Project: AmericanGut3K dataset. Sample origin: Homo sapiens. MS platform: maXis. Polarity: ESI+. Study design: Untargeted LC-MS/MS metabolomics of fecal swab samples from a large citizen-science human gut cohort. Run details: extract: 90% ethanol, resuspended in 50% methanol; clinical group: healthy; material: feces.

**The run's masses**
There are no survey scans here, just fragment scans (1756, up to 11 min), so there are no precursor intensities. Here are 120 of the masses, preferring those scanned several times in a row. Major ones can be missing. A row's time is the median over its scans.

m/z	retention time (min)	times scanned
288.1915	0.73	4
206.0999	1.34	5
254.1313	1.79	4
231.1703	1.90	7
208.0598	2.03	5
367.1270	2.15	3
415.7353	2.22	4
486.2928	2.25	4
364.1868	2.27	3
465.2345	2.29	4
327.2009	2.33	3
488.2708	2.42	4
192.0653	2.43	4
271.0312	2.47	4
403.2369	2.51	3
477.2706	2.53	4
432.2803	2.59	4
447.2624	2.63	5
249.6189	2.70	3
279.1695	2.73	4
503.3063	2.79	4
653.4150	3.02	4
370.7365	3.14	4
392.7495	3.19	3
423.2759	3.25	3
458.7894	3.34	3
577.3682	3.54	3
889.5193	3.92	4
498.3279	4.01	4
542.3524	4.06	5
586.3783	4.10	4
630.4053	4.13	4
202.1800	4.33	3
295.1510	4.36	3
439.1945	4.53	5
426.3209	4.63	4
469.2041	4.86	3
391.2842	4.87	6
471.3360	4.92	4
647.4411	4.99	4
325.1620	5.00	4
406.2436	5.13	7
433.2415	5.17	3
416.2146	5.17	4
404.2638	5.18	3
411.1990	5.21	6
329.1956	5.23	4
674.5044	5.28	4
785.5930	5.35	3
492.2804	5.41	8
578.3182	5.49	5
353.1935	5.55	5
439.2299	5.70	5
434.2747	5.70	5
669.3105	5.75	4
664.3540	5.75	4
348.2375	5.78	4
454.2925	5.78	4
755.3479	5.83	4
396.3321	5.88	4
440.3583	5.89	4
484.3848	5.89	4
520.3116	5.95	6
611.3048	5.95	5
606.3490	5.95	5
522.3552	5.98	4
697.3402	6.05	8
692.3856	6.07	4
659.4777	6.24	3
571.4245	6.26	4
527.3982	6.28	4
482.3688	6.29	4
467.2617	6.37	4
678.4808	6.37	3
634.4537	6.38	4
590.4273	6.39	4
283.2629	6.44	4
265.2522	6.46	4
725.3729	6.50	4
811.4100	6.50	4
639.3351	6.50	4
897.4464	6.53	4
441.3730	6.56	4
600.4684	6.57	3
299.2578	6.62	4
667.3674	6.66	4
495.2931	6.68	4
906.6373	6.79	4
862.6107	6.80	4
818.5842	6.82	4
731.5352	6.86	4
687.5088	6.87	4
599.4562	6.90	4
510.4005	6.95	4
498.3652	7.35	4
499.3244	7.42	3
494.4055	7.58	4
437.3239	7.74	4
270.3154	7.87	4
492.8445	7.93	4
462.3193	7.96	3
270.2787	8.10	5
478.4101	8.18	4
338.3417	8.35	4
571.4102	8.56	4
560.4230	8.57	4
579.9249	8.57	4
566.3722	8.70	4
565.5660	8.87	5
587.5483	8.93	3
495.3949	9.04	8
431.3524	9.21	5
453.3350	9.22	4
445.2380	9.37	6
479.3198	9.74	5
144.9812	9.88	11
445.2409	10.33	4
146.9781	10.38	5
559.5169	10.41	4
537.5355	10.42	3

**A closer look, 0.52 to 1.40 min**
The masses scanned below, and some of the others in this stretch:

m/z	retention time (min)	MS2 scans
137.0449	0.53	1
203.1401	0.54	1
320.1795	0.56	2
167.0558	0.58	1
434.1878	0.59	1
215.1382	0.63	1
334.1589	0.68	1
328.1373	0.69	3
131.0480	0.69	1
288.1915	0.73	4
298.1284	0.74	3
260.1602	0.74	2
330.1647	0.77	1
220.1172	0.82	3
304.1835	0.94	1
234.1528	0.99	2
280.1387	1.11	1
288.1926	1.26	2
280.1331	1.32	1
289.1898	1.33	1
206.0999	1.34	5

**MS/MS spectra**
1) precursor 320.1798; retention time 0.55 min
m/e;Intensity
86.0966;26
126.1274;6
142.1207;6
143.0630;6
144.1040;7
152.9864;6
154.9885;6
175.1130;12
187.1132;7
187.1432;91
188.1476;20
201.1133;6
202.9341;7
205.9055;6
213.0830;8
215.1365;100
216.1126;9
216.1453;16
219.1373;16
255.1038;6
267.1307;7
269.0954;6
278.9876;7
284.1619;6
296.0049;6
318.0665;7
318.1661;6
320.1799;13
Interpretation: By mass alone: 126.1274 C8H16N+, 86.0966 C5H12N+. Commonly read as 86.0966 (leucine or isoleucine immonium), though other structures fit.

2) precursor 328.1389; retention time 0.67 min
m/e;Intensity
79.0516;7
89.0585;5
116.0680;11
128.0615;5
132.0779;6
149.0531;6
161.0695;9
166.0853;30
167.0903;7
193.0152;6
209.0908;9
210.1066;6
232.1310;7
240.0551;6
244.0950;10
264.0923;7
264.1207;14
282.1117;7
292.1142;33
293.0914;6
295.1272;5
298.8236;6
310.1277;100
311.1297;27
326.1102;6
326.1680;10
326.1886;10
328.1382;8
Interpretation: Likely formula C15H21NO7 ([M+H]+, ion C15H22NO7+).
Fragment ions:
- m/z 89.0585 C4H9O2+
- m/z 166.0853 C9H12NO2+
- m/z 244.0950 C14H14NO3+
- m/z 310.1277 C15H20NO6+
- m/z 328.1382 C15H22NO7+ precursor

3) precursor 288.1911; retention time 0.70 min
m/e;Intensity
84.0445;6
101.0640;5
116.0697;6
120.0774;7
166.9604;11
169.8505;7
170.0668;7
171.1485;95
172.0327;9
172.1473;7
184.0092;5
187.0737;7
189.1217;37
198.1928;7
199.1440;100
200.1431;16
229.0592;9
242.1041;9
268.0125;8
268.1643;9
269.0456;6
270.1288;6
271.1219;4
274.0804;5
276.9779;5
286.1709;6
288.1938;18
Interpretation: Candidate ion formulas, none certain: C13H26N3O4+, score 0.17. By mass alone: 116.0697 C5H10NO2+, 84.0445 C4H6NO+.

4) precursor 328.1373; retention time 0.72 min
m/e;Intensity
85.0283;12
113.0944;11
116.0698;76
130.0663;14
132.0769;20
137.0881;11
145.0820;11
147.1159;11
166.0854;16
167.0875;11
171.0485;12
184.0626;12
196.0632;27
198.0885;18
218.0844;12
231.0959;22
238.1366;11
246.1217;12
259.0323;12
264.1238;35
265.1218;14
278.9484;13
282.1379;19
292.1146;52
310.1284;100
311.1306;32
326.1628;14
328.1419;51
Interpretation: Mass differences fit 2 H2O to 292.1146, C6H10O5 to 166.0854. By mass alone: 147.1159 C11H15+, 116.0698 C5H10NO2+, 85.0283 C4H5O2+.

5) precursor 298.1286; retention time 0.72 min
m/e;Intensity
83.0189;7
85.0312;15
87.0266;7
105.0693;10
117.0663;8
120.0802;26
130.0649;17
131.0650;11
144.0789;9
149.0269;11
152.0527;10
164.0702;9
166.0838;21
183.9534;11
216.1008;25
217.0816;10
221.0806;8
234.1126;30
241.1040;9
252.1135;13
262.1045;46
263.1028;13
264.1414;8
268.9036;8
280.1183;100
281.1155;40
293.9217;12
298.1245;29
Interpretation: Likely formula C14H19NO6 ([M+H]+, ion C14H20NO6+).
Fragment ions:
- m/z 105.0693 C8H9+
- m/z 120.0802 C8H10N+
- m/z 130.0649 C9H8N+
- m/z 164.0702 C9H10NO2+
- m/z 216.1008 C13H14NO2+
- m/z 221.0806 C12H13O4+
- m/z 234.1126 C13H16NO3+
- m/z 280.1183 C14H18NO5+
- m/z 298.1245 C14H20NO6+ precursor

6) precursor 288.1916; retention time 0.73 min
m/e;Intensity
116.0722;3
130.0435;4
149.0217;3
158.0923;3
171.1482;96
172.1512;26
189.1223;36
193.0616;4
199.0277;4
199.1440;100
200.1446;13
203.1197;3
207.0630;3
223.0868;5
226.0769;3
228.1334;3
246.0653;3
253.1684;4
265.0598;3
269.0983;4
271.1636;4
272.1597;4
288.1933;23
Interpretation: Likely formula C13H25N3O4 ([M+H]+, ion C13H26N3O4+).
Fragment ions:
- m/z 171.1482 C9H19N2O+
- m/z 189.1223 C8H17N2O3+
- m/z 199.1440 C10H19N2O2+
- m/z 272.1597 C12H22N3O4+
- m/z 288.1933 C13H26N3O4+ precursor
Candidates for C13H25N3O4 [M+H]+, with the chance of each:
- Val-Val-Ala, CC(NC(=O)C(NC(=O)C(N)C(C)C)C(C)C)C(=O)O (24%)
- not listed (76%)

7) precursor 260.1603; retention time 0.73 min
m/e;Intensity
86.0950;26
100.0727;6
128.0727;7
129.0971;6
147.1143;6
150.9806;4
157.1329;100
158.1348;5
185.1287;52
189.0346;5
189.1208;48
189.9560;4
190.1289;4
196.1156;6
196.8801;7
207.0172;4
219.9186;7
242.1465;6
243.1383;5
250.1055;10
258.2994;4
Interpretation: Likely formula C11H21N3O4 ([M+H]+, ion C11H22N3O4+). This scan alone may not settle the call.
Fragment ions:
- m/z 157.1329 C8H17N2O+
- m/z 185.1287 C9H17N2O2+

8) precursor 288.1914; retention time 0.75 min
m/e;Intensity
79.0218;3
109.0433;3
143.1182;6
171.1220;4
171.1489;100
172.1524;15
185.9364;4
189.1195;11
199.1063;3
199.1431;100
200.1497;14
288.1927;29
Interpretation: Candidate ion formulas, none certain: C13H26N3O4+, score 0.82. If right, neutral C13H25N3O4, [M+H]+. If C13H26N3O4+: fragment formulas: 199.1431 C10H19N2O2+, 171.1489 C9H19N2O+, 143.1182 C7H15N2O+.

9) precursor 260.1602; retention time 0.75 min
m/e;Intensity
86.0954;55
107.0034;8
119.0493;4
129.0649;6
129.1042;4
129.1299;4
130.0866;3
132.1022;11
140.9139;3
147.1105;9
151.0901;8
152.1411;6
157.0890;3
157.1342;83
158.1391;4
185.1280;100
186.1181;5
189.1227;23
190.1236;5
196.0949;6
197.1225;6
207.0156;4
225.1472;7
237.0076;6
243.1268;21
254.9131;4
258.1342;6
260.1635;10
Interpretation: Likely formula C11H21N3O4 ([M+H]+, ion C11H22N3O4+).
Fragment ions:
- m/z 86.0954 C5H12N+
- m/z 129.0649 C5H9N2O2+
- m/z 132.1022 C6H14NO2+
- m/z 157.1342 C8H17N2O+
- m/z 185.1280 C9H17N2O2+
- m/z 189.1227 C8H17N2O3+
Candidates for C11H21N3O4 [M+H]+, with the chance of each:
- Ala-Leu-Gly, CC(C)CC(NC(=O)C(C)N)C(=O)NCC(=O)O (34%)
- Ala-Ile-Gly, CCC(C)C(NC(=O)C(C)N)C(=O)NCC(=O)O (7%)
- not listed (59%)

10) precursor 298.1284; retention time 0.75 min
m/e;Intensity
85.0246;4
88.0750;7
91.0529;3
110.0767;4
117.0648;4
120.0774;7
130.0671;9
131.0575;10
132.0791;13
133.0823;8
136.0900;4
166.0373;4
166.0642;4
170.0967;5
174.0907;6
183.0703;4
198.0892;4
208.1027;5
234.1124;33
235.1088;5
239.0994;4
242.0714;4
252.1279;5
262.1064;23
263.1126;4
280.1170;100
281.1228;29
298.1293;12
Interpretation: Likely formula C14H19NO6 ([M+H]+, ion C14H20NO6+).
Fragment ions:
- m/z 88.0750 C4H10NO+
- m/z 170.0967 C12H12N+
- m/z 174.0907 C11H12NO+
- m/z 234.1124 C13H16NO3+
- m/z 262.1064 C14H16NO4+
- m/z 280.1170 C14H18NO5+
- m/z 298.1293 C14H20NO6+ precursor

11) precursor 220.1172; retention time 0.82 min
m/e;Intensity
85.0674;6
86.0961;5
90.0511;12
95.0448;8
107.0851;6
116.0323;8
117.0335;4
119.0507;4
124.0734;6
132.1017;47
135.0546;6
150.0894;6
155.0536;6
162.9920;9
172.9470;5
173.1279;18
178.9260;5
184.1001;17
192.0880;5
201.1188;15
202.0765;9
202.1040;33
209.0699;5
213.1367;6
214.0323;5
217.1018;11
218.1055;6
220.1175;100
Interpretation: Tentative composition C9H18NO5+.

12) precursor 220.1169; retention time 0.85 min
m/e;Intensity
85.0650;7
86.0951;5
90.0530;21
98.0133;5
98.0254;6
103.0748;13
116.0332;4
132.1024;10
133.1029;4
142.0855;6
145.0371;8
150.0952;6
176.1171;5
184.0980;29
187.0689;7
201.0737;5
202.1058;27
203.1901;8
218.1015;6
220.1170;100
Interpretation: Ion formula C9H18NO5+; adduct and structure open. This scan alone may not settle the call.

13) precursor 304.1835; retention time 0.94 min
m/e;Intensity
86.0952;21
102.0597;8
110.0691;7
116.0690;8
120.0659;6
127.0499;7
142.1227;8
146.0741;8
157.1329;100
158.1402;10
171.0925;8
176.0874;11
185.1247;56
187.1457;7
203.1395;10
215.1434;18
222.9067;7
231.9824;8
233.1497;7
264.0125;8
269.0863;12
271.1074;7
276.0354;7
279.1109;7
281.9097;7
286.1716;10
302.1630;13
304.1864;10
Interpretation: Mass differences fit H2O to 286.1716. By mass alone: 120.0659 C4H10NO3+.

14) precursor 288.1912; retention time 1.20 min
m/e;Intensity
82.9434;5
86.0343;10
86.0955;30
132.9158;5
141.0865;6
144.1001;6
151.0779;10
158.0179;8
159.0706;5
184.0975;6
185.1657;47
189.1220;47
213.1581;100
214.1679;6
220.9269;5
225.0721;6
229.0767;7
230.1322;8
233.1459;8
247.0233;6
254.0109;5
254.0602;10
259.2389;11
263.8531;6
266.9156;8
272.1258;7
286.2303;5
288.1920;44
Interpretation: Tentative composition C13H26N3O4+.
Fragment ions:
- m/z 86.0955 C5H12N+
- m/z 184.0975 C9H14NO3+
- m/z 189.1220 C8H17N2O3+
- m/z 213.1581 C11H21N2O2+
- m/z 288.1920 C13H26N3O4+ precursor
Candidates for C13H25N3O4 [M+H]+, with the chance of each:
- Val-Ile-Gly, CCC(C)C(NC(=O)C(N)C(C)C)C(=O)NCC(=O)O (10%)
- Val-Leu-Gly, CC(C)CC(NC(=O)C(N)C(C)C)C(=O)NCC(=O)O (9%)
- Ile-Val-Gly, CCC(C)C(N)C(=O)NC(C(=O)NCC(=O)O)C(C)C (4%)
- CCCC(N)C(=O)NC(CC(C)C)C(=O)NCC(=O)O (in silico) (4%)
- not listed (73%)

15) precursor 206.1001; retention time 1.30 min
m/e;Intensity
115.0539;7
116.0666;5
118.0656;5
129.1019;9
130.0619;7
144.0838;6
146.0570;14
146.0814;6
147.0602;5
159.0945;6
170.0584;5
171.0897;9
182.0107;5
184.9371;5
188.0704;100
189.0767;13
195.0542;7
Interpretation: By mass alone: 115.0539 C9H7+.

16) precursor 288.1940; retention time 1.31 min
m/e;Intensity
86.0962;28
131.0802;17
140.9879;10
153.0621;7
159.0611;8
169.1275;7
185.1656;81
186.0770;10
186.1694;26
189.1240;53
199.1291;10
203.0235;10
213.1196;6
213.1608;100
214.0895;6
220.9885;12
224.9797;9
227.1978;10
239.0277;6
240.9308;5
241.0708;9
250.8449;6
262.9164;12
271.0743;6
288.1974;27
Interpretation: Mass differences fit C2H5NO2 to 213.1608. By mass alone: 86.0962 C5H12N+. Commonly read as 86.0962 (leucine or isoleucine immonium), though other structures fit.

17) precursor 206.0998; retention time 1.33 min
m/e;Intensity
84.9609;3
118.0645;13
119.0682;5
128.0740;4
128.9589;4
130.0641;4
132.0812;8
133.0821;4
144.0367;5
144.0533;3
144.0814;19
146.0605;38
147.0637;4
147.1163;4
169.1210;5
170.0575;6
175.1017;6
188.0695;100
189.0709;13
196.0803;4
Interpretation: By mass alone: 144.0814 C10H10N+, 132.0812 C9H10N+, 118.0645 C8H8N+.

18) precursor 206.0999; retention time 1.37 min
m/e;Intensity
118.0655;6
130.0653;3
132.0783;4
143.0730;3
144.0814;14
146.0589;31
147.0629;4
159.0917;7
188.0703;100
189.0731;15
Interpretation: By mass alone: 144.0814 C10H10N+, 118.0655 C8H8N+.

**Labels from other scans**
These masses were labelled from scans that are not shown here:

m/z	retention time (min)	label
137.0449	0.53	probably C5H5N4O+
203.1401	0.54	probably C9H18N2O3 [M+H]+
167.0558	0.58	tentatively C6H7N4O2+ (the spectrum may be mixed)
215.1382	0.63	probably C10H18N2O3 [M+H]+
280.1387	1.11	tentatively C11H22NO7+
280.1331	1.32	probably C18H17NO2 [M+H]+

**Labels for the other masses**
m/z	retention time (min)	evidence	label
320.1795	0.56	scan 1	not assigned
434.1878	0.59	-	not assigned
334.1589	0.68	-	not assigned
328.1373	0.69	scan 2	probably C15H21NO7 [M+H]+
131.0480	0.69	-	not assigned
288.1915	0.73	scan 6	probably C13H25N3O4 [M+H]+
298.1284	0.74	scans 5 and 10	probably C14H19NO6 [M+H]+
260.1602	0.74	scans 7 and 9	probably C11H21N3O4 [M+H]+
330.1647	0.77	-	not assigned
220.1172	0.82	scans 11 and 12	tentatively C9H18NO5+
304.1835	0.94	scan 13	not assigned
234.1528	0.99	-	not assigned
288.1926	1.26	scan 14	tentatively C13H26N3O4+
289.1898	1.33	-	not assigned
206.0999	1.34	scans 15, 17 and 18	not assigned